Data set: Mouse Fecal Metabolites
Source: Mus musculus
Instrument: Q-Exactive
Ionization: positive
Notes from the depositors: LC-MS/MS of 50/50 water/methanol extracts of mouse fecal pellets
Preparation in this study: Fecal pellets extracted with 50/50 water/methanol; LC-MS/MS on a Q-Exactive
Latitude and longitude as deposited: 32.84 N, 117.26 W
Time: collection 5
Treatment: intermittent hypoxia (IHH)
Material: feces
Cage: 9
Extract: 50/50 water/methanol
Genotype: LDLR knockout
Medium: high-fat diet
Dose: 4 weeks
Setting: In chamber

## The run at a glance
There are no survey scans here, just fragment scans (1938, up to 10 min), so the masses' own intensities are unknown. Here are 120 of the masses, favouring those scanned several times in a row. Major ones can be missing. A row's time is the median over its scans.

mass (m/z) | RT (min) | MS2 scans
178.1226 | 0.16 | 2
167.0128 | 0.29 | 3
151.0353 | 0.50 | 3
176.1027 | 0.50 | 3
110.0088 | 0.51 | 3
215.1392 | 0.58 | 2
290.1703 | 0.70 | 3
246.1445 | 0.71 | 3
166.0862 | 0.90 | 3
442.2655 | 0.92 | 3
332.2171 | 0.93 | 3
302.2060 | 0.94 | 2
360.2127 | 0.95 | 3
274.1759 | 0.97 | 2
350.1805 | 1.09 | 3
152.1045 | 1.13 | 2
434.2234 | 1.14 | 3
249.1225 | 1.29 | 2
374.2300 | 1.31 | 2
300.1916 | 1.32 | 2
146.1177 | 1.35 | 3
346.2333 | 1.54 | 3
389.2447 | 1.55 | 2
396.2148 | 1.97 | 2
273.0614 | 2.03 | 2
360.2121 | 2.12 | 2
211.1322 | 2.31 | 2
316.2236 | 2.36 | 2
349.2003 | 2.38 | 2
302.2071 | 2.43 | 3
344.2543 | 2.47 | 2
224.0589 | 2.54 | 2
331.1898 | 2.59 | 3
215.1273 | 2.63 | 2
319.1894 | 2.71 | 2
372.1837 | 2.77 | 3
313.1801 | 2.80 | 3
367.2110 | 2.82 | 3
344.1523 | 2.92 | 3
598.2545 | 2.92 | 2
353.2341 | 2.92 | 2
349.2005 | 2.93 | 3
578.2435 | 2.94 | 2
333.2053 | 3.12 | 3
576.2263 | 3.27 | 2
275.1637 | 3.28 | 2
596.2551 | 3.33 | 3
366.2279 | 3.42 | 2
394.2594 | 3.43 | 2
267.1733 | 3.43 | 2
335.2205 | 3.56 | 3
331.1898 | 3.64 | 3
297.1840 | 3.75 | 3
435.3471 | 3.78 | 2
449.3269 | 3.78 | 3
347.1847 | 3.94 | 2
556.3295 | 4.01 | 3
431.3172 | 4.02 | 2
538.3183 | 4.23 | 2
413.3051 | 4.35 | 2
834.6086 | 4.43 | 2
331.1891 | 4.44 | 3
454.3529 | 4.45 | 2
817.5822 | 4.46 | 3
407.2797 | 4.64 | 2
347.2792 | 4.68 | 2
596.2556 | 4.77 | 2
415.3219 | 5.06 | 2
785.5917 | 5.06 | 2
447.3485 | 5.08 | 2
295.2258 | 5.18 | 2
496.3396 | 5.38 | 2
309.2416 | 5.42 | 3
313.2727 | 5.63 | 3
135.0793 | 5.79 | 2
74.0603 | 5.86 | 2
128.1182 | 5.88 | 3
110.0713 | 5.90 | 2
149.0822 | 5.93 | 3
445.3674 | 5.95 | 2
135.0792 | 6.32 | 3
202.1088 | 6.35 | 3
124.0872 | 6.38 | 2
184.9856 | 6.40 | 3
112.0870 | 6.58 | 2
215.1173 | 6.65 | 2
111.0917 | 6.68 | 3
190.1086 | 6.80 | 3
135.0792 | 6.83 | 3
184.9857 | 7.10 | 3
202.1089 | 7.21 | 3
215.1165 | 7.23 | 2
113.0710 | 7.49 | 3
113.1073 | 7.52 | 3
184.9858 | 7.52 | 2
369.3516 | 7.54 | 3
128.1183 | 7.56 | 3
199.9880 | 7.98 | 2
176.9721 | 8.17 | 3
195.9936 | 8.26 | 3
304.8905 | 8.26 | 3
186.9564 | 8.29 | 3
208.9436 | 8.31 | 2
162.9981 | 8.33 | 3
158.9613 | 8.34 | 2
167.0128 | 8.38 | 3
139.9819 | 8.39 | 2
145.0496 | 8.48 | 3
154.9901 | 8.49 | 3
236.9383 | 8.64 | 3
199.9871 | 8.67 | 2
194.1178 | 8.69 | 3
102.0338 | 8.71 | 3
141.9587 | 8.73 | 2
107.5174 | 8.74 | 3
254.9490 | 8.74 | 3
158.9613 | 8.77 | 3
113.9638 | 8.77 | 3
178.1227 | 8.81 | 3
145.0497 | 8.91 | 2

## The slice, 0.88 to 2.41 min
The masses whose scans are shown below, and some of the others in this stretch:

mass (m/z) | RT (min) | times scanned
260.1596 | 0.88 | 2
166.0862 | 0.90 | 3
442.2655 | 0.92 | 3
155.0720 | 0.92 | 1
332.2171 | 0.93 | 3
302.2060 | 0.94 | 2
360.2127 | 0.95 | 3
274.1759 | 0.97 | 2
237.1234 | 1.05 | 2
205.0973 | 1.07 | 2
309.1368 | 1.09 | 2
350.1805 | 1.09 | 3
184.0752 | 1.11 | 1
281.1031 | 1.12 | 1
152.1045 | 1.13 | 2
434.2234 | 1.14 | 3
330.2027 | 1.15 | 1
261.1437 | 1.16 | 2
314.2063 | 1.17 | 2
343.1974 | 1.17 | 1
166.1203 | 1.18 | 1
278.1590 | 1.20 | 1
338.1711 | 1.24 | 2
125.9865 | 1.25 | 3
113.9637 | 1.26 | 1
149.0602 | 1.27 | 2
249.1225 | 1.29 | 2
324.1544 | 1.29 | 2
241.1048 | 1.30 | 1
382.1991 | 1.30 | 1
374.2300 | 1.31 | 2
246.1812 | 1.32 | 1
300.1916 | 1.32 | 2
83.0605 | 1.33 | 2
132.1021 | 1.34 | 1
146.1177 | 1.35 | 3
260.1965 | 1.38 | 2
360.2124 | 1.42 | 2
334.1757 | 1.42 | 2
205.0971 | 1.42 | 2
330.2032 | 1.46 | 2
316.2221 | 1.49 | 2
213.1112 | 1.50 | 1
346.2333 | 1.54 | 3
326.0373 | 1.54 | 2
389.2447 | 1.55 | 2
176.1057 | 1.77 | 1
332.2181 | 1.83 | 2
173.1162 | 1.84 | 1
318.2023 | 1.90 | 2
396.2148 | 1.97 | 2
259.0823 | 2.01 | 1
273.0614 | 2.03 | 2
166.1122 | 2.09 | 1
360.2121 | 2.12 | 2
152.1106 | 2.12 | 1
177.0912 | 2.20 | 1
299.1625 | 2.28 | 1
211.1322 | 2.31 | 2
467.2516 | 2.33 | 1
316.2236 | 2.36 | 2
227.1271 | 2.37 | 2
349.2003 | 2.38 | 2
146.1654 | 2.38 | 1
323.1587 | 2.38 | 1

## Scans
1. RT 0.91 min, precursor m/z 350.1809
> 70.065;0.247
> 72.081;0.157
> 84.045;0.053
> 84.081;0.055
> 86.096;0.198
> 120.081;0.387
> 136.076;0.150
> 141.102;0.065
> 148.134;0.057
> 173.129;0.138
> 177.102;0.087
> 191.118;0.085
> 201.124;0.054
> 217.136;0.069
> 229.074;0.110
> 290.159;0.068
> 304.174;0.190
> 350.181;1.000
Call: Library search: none. Formula: undetermined. Losses from the precursor: CH2O2 to 304.174, C2H4O2 to 290.159. Low-mass fragments fit 148.134 C7H18NO2+, 120.081 C8H10N+, 86.096 C5H12N+, 84.081 C5H10N+, 84.045 C4H6NO+, 72.081 C4H10N+, 70.065 C4H8N+. Possible markers: 120.081 (phenylalanine immonium), 86.096 (leucine or isoleucine immonium), 70.065 (proline immonium).

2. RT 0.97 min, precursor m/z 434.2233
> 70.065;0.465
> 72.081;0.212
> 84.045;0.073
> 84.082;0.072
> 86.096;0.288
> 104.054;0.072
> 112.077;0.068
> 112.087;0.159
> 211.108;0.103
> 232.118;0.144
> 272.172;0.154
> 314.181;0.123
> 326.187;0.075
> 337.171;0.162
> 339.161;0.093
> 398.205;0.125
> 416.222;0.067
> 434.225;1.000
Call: Likely formula C17H31N5O8 ([M+H]+, ion C17H32N5O8+). Class: Carboxylic acids and derivatives. A better scan would help confirm this.
Peak formulas, by exact mass: 70.065 C4H8N+; 72.081 C4H10N+; 84.045 C4H6NO+; 84.082 C5H10N+; 86.096 C5H12N+; 112.077 C6H10NO+; 112.087 C5H10N3+; 211.108 C10H15N2O3+; 272.172 C11H22N5O3+; 337.171 C12H25N4O7+ loss of C5H7NO; 398.205 C17H28N5O6+ loss of 2 H2O; 434.225 C17H32N5O8+ (precursor)

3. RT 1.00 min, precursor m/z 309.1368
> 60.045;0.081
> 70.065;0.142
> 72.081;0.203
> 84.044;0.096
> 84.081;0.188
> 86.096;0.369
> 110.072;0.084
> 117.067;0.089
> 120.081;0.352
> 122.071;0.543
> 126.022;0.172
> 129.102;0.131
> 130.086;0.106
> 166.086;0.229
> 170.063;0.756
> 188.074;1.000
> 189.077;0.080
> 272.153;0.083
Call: [M]+ of C14H21N4O2S; best candidate, uncertain: Cc1ncc(C[n+]2c(CCO)sc(CCO)c2C)c(N)n1. Class: Diazines.
Peak formulas, by exact mass: 60.045 C2H6NO+; 70.065 C4H8N+; 72.081 C4H10N+; 84.044 C4H6NO+; 84.081 C5H10N+; 86.096 C5H12N+; 110.072 C5H8N3+; 120.081 C8H10N+; 122.071 C6H8N3+; 129.102 C6H13N2O+; 130.086 C6H12NO2+; 166.086 C9H12NO2+; 170.063 C8H12NOS+; 188.074 C8H14NO2S+
Chance of each structure for C14H21N4O2S [M]+: Cc1ncc(C[n+]2c(CCO)sc(CCO)c2C)c(N)n1 54%; Cc1ncc(C[n+]2c(C(C)O)sc(CCO)c2C)c(N)n1 3%; something else 43%

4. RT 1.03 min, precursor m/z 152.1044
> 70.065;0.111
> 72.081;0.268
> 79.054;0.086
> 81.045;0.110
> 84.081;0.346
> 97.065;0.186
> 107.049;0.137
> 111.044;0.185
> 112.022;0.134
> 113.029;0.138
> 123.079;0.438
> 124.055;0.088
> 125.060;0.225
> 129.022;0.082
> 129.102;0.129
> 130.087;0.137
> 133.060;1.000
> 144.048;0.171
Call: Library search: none. Formula: undetermined. Low-mass fragments fit 84.081 C5H10N+, 81.045 C4H5N2+, 72.081 C4H10N+, 70.065 C4H8N+. Possible markers: 84.081 (lysine or pipecolate immonium).

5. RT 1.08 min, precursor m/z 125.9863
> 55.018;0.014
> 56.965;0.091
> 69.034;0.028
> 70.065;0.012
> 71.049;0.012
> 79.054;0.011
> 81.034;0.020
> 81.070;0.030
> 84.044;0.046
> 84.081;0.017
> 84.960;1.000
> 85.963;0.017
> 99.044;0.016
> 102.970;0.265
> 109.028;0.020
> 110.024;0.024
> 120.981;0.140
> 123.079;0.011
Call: Likely calcium adduct ion: CaC3H4NO2+.

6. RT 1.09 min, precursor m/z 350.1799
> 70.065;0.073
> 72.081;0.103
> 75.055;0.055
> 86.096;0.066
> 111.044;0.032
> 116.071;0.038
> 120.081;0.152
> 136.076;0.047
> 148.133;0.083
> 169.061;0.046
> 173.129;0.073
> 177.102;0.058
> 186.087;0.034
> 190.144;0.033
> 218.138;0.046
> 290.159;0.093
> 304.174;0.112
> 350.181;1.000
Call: Tentative composition C15H28NO8+.
Peak formulas, by exact mass: 70.065 C4H8N+; 72.081 C4H10N+; 86.096 C5H12N+; 111.044 C6H7O2+; 116.071 C5H10NO2+; 120.081 C8H10N+; 136.076 C8H10NO+; 148.133 C7H18NO2+; 190.144 C9H20NO3+; 218.138 C10H20NO4+; 290.159 C13H24NO6+ loss of C2H4O2; 304.174 C14H26NO6+ loss of CH2O2; 350.181 C15H28NO8+ (precursor)

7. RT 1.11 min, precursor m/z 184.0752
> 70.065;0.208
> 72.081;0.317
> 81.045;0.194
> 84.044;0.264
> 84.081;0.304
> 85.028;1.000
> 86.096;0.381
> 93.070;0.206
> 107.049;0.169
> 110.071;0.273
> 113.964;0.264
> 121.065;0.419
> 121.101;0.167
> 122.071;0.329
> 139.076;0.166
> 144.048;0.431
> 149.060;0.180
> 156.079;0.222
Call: Tentative composition C12H10NO+. May be an in-source fragment. Some main peaks are unassigned, so the spectrum may be mixed.

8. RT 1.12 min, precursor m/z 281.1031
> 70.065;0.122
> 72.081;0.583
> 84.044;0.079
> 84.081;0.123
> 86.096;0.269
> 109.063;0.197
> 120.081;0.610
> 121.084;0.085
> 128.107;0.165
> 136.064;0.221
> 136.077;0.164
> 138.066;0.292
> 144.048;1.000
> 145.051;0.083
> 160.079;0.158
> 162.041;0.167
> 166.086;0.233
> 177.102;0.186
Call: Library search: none. Formula: undetermined. Low-mass fragments fit 120.081 C8H10N+, 86.096 C5H12N+, 84.081 C5H10N+, 84.044 C4H6NO+, 72.081 C4H10N+, 70.065 C4H8N+. Possible markers: 120.081 (phenylalanine immonium), 86.096 (leucine or isoleucine immonium).

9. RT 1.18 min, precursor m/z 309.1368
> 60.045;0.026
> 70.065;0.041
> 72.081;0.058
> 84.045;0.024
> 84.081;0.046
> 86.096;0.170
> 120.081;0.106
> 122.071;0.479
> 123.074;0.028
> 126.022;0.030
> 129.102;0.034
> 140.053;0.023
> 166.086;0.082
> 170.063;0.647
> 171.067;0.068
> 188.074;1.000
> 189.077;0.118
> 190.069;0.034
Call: [M]+ of C14H21N4O2S; best candidate, uncertain: Cc1ncc(C[n+]2c(CCO)sc(CCO)c2C)c(N)n1. Class: Diazines.
Peak formulas, by exact mass: 70.065 C4H8N+; 72.081 C4H10N+; 84.081 C5H10N+; 86.096 C5H12N+; 120.081 C8H10N+; 122.071 C6H8N3+; 166.086 C9H12NO2+; 170.063 C8H12NOS+; 188.074 C8H14NO2S+
Chance of each structure for C14H21N4O2S [M]+: Cc1ncc(C[n+]2c(CCO)sc(CCO)c2C)c(N)n1 56%; Cc1ncc(C[n+]2c(C(C)O)sc(CCO)c2C)c(N)n1 3%; something else 41%

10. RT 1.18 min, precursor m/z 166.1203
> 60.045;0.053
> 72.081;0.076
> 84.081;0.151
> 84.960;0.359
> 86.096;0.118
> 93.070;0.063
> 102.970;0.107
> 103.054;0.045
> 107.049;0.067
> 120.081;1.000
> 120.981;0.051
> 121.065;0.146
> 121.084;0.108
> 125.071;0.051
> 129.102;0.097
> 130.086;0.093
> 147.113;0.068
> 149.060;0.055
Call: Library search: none. Formula: undetermined. Low-mass fragments fit 120.081 C8H10N+, 86.096 C5H12N+, 84.081 C5H10N+, 72.081 C4H10N+, 60.045 C2H6NO+. Possible markers: 120.081 (phenylalanine immonium), 84.081 (lysine or pipecolate immonium).

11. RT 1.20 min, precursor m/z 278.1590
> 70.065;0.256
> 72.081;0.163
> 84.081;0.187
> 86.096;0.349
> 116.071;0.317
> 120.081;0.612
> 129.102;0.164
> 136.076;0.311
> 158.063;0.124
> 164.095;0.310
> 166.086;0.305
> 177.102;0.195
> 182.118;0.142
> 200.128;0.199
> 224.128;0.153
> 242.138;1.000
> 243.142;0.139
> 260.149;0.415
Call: Likely formula C12H23NO6 ([M+H]+, ion C12H24NO6+). A better scan would help confirm this.
Peak formulas, by exact mass: 70.065 C4H8N+; 72.081 C4H10N+; 84.081 C5H10N+; 86.096 C5H12N+; 116.071 C5H10NO2+; 120.081 C8H10N+; 136.076 C8H10NO+; 166.086 C9H12NO2+; 182.118 C10H16NO2+; 200.128 C10H18NO3+ loss of C2H6O3; 224.128 C12H18NO3+ loss of 3 H2O; 242.138 C12H20NO4+ loss of 2 H2O; 260.149 C12H22NO5+ loss of H2O

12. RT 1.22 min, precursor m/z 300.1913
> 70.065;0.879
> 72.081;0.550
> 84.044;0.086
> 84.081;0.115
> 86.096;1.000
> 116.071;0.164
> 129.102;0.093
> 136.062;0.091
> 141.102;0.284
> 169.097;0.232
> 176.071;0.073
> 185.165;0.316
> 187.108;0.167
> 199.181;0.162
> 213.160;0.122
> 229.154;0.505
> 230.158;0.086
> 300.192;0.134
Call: Tentatively Ala-Pro-Ile, CCC(C)C(NC(=O)C1CCCN1C(=O)C(C)N)C(=O)O or a related isomer (C14H25N3O4, [M+H]+). Class: Carboxylic acids and derivatives.
Peak formulas, by exact mass: 70.065 C4H8N+; 72.081 C4H10N+; 84.044 C4H6NO+; 84.081 C5H10N+; 86.096 C5H12N+; 116.071 C5H10NO2+; 129.102 C6H13N2O+; 141.102 C7H13N2O+; 169.097 C8H13N2O2+; 185.165 C10H21N2O+; 187.108 C8H15N2O3+; 199.181 C11H23N2O+; 213.160 C11H21N2O2+ loss of C3H5NO2; 229.154 C11H21N2O3+ loss of C3H5NO; 300.192 C14H26N3O4+ (precursor)
Chance of each structure for C14H25N3O4 [M+H]+: Ala-Pro-Ile, CCC(C)C(NC(=O)C1CCCN1C(=O)C(C)N)C(=O)O 11%; Ala-Pro-Leu, CC(C)CC(NC(=O)C1CCCN1C(=O)C(C)N)C(=O)O 5%; something else 84%

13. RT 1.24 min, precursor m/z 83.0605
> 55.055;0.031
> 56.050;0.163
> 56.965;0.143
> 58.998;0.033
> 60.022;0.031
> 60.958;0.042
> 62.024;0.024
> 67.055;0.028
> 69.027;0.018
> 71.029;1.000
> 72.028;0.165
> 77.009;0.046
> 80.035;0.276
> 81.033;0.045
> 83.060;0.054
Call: Tentative composition C4H7N2+. This spectrum alone may not be enough to confirm it. Some main peaks are unassigned, so the spectrum may be mixed.

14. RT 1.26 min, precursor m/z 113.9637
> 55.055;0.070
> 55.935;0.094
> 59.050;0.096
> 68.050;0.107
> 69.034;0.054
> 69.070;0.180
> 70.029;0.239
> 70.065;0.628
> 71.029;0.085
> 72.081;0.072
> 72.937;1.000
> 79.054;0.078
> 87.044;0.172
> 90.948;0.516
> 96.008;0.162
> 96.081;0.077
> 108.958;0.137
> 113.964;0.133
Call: Likely iron adduct ion: FeC2H4NO+.

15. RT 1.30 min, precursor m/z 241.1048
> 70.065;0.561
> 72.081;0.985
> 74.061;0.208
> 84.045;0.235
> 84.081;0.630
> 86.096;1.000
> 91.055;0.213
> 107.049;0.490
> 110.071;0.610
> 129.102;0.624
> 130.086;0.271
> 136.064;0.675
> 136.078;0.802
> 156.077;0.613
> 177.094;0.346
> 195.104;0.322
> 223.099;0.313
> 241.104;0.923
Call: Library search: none. Formula: undetermined. Low-mass fragments fit 91.055 C7H7+, 86.096 C5H12N+, 84.081 C5H10N+, 84.045 C4H6NO+, 74.061 C3H8NO+, 72.081 C4H10N+, 70.065 C4H8N+. Possible markers: 91.055 (benzyl or tropylium), 86.096 (leucine or isoleucine immonium), 84.081 (lysine or pipecolate immonium).

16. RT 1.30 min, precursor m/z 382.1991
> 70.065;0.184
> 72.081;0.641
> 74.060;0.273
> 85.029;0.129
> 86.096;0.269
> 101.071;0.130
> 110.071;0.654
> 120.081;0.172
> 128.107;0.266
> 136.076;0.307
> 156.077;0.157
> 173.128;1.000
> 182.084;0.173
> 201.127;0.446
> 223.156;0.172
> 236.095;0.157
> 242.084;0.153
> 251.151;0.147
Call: Tentatively Thr-Val-Tyr, CC(C)C(NC(=O)C(N)C(C)O)C(=O)NC(Cc1ccc(O)cc1)C(=O)O or a related isomer (C18H27N3O6, [M+H]+).
Peak formulas, by exact mass: 70.065 C4H8N+; 72.081 C4H10N+; 74.060 C3H8NO+; 85.029 C4H5O2+; 86.096 C5H12N+; 101.071 C4H9N2O+; 110.071 C5H8N3+; 120.081 C8H10N+; 128.107 C7H14NO+; 136.076 C8H10NO+; 156.077 C6H10N3O2+; 173.128 C8H17N2O2+; 182.084 C12H10N2+•; 201.127 C14H17O+; 223.156 C10H23O5+; 236.095 C15H12N2O+•; 251.151 C11H23O6+
Chance of each structure for C18H27N3O6 [M+H]+: Thr-Val-Tyr, CC(C)C(NC(=O)C(N)C(C)O)C(=O)NC(Cc1ccc(O)cc1)C(=O)O 19%; Val-Thr-Tyr, CC(C)C(N)C(=O)NC(C(=O)NC(Cc1ccc(O)cc1)C(=O)O)C(C)O 5%; Ser-Ile-Tyr, CCC(C)C(NC(=O)C(N)CO)C(=O)NC(Cc1ccc(O)cc1)C(=O)O 5%; something else 71%

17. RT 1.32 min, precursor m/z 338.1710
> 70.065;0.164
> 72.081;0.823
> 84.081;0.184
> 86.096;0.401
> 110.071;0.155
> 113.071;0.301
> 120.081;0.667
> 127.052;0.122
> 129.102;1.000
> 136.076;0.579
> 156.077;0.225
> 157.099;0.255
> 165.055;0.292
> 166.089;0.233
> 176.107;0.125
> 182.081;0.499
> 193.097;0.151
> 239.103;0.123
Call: Tentatively Val-Gly-Tyr, CC(C)C(N)C(=O)NCC(=O)NC(Cc1ccc(O)cc1)C(=O)O or a related isomer (C16H23N3O5, [M+H]+).
Peak formulas, by exact mass: 70.065 C4H8N+; 72.081 C4H10N+; 84.081 C5H10N+; 86.096 C5H12N+; 110.071 C5H8N3+; 113.071 C5H9N2O+; 120.081 C8H10N+; 129.102 C6H13N2O+; 136.076 C8H10NO+; 156.077 C6H10N3O2+; 165.055 C9H9O3+; 176.107 C11H14NO+; 182.081 C9H12NO3+; 193.097 C10H13N2O2+; 239.103 C11H15N2O4+ loss of C5H9NO
Chance of each structure for C16H23N3O5 [M+H]+: Val-Gly-Tyr, CC(C)C(N)C(=O)NCC(=O)NC(Cc1ccc(O)cc1)C(=O)O 34%; Gly-Val-Tyr, CC(C)C(NC(=O)CN)C(=O)NC(Cc1ccc(O)cc1)C(=O)O 8%; something else 58%

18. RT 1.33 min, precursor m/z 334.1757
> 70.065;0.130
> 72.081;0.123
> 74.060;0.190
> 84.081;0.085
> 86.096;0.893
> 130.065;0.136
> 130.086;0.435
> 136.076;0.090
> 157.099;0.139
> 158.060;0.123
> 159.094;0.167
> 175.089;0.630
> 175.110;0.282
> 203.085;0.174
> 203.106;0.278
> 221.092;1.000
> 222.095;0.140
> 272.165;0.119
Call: Likely formula C17H23N3O4 ([M+H]+, ion C17H24N3O4+). A better scan would help confirm this.
Peak formulas, by exact mass: 70.065 C4H8N+; 72.081 C4H10N+; 74.060 C3H8NO+; 84.081 C5H10N+; 86.096 C5H12N+; 130.065 C9H8N+; 130.086 C6H12NO2+; 136.076 C8H10NO+; 158.060 C10H8NO+; 175.110 C10H13N3+•; 203.085 C16H11+; 203.106 C13H15O2+; 221.092 C11H13N2O3+
Chance of each structure for C17H23N3O4 [M+H]+: CC(C)CC(NC(=O)C(N)CC1C(=O)Nc2ccccc21)C(=O)O 10%; CC(C)CC(N)C(=O)NC(CC1C(=O)Nc2ccccc21)C(=O)O (in silico) 5%; something else 85%

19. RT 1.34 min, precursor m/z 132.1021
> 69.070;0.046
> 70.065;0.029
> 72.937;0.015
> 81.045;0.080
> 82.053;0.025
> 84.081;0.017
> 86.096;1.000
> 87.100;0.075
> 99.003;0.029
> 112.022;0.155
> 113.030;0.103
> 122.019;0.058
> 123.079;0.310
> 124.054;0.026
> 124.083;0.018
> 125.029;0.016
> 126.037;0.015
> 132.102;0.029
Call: Tentatively Leucine, CC(C)CC(N)C(=O)O or a related isomer (C6H13NO2, [M+H]+). Class: Carboxylic acids and derivatives.
Peak formulas, by exact mass: 69.070 C5H9+ loss of CH5NO2; 86.096 C5H12N+ loss of CH2O2; 132.102 C6H14NO2+ (precursor)

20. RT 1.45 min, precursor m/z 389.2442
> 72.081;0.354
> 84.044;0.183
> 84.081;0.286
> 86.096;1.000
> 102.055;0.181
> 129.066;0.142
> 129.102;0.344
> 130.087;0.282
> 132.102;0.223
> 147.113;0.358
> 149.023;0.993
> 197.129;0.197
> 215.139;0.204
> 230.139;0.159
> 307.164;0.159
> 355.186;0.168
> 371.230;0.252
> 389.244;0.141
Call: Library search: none. Candidate ion formulas, none certain: C22H33N2O4+, score 0.21. Low-mass fragments fit 102.055 C4H8NO2+, 86.096 C5H12N+, 84.081 C5H10N+, 84.044 C4H6NO+, 72.081 C4H10N+. Possible markers: 86.096 (leucine or isoleucine immonium), 84.081 (lysine or pipecolate immonium), 84.044 (glutamate or glutamine fragment).

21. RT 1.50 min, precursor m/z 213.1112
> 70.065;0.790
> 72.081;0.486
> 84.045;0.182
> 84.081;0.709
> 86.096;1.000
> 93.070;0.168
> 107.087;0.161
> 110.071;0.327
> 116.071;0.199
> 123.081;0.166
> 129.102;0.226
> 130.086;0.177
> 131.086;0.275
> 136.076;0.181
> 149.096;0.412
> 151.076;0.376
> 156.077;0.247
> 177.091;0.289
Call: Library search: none. Formula: undetermined. Losses from the precursor: 2 H2O to 177.091, CH2O2 + H2O to 149.096. Low-mass fragments fit 93.070 C7H9+, 84.081 C5H10N+, 72.081 C4H10N+, 70.065 C4H8N+. Possible markers: 84.081 (lysine or pipecolate immonium), 70.065 (proline immonium).

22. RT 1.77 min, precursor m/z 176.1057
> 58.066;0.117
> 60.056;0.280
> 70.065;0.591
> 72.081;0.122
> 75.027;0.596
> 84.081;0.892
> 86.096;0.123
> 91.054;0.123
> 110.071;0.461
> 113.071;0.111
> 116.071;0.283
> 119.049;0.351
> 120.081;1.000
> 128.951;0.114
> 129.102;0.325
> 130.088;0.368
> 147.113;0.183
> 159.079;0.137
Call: Tentative composition C11H14NO+. This ion alone may not settle the call.
Peak formulas, by exact mass: 58.066 C3H8N+; 70.065 C4H8N+; 72.081 C4H10N+; 84.081 C5H10N+ loss of C6H4O; 91.054 C7H7+ loss of C4H7NO; 119.049 C8H7O+ loss of C3H7N; 120.081 C8H10N+ loss of C3H4O; 159.079 C11H11O+ loss of NH3

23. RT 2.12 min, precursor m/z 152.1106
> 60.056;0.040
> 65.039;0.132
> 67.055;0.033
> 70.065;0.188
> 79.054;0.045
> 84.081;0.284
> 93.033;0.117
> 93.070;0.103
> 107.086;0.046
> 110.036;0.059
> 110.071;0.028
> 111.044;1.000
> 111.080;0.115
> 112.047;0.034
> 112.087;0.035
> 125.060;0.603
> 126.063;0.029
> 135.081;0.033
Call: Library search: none. Formula: undetermined.

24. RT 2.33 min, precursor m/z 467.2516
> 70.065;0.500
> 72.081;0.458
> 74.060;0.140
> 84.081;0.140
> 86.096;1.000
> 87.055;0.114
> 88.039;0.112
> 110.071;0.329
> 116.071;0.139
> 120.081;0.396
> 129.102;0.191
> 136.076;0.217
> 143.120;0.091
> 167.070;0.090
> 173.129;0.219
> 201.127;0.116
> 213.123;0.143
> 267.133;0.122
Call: Tentative composition C22H35N4O7+.
Peak formulas, by exact mass: 70.065 C4H8N+; 72.081 C4H10N+; 74.060 C3H8NO+; 84.081 C5H10N+; 86.096 C5H12N+; 87.055 C3H7N2O+; 88.039 C3H6NO2+; 110.071 C5H8N3+; 116.071 C5H10NO2+; 120.081 C8H10N+; 129.102 C6H13N2O+; 136.076 C8H10NO+; 167.070 C9H11O3+; 173.129 C8H17N2O2+; 201.127 C14H17O+; 213.123 C10H17N2O3+; 267.133 C13H19N2O4+

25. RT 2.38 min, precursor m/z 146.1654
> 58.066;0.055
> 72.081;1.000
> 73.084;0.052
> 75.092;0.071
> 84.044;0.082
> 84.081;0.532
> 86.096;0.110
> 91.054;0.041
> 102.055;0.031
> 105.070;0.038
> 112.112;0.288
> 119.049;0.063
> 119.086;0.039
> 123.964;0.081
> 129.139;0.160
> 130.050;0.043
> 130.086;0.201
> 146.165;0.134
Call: [M+H]+ of C7H19N3, probably spermidine, NCCCCNCCCN. Class: Organonitrogen compounds.
Peak formulas, by exact mass: 58.066 C3H8N+ loss of C4H12N2; 72.081 C4H10N+ (*CCCCN); 75.092 C3H11N2+ loss of C4H9N; 86.096 C5H12N+ loss of C2H8N2; 129.139 C7H17N2+ loss of NH3; 146.165 C7H20N3+ (precursor)
Chance of each structure for C7H19N3 [M+H]+: spermidine, NCCCCNCCCN 88%; something else 12%

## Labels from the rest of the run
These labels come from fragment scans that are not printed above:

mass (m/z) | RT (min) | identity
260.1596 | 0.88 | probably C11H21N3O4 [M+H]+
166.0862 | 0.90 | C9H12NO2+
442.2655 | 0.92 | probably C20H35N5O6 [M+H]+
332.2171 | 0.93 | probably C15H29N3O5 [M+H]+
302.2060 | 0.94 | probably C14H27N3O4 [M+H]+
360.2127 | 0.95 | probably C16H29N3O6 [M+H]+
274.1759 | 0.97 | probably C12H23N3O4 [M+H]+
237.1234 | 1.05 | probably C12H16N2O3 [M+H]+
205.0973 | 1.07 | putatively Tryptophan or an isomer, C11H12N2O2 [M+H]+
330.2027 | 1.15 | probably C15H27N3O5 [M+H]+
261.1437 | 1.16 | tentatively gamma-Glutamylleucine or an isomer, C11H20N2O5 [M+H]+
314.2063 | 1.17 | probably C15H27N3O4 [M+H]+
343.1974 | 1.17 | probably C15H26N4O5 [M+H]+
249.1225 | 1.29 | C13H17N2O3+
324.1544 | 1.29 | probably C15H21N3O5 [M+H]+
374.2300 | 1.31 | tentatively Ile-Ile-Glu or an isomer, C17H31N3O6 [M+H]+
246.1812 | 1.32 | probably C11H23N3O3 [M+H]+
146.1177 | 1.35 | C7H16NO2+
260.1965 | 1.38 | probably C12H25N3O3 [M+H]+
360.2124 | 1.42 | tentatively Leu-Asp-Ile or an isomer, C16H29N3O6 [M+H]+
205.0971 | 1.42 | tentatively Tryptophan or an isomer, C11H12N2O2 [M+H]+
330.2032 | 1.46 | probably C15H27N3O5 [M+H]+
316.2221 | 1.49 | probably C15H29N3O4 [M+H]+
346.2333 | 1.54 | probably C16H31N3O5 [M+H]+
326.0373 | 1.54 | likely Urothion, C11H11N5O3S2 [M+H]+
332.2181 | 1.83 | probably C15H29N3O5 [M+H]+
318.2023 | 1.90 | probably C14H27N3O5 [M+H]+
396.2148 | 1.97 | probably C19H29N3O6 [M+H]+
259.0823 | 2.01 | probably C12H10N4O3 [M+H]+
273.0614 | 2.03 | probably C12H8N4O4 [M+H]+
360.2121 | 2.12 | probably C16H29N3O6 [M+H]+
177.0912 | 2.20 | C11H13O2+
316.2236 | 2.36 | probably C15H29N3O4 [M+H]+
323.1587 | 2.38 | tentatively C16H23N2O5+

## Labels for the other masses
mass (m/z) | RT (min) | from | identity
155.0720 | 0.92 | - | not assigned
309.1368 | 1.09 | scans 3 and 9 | tentatively Cc1ncc(C[n+]2c(CCO)sc(CCO)c2C)c(N)n1, C14H21N4O2S [M]+
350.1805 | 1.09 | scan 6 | tentatively C15H28NO8+
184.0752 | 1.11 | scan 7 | tentatively C12H10NO+ (the spectrum may be mixed)
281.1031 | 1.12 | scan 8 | not assigned
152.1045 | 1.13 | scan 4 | not assigned
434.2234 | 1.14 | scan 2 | probably C17H31N5O8 [M+H]+
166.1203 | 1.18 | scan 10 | not assigned
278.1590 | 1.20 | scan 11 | probably C12H23NO6 [M+H]+
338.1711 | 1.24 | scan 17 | tentatively Val-Gly-Tyr or an isomer, C16H23N3O5 [M+H]+
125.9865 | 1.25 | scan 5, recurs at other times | probably a calcium adduct ion (perhaps background, or a peak's tail)
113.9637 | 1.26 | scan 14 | probably an iron adduct ion
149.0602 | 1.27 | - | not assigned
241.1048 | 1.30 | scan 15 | not assigned
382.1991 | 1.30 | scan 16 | tentatively Thr-Val-Tyr or an isomer, C18H27N3O6 [M+H]+
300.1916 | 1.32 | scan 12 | tentatively Ala-Pro-Ile or an isomer, C14H25N3O4 [M+H]+
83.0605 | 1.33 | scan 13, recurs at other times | tentatively C4H7N2+ (the spectrum may be mixed) (perhaps background, or a peak's tail)
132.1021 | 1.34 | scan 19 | tentatively Leucine or an isomer, C6H13NO2 [M+H]+
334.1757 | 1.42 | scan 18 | probably C17H23N3O4 [M+H]+
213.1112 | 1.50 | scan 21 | not assigned
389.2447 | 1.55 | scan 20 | not assigned
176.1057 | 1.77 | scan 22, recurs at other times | tentatively C11H14NO+ (perhaps background, or a peak's tail)
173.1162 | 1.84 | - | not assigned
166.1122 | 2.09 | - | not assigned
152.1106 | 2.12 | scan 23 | not assigned
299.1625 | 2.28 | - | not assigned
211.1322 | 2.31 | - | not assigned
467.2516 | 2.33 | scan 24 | tentatively C22H35N4O7+
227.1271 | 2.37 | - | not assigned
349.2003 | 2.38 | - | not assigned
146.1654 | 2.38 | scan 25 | likely spermidine, C7H19N3 [M+H]+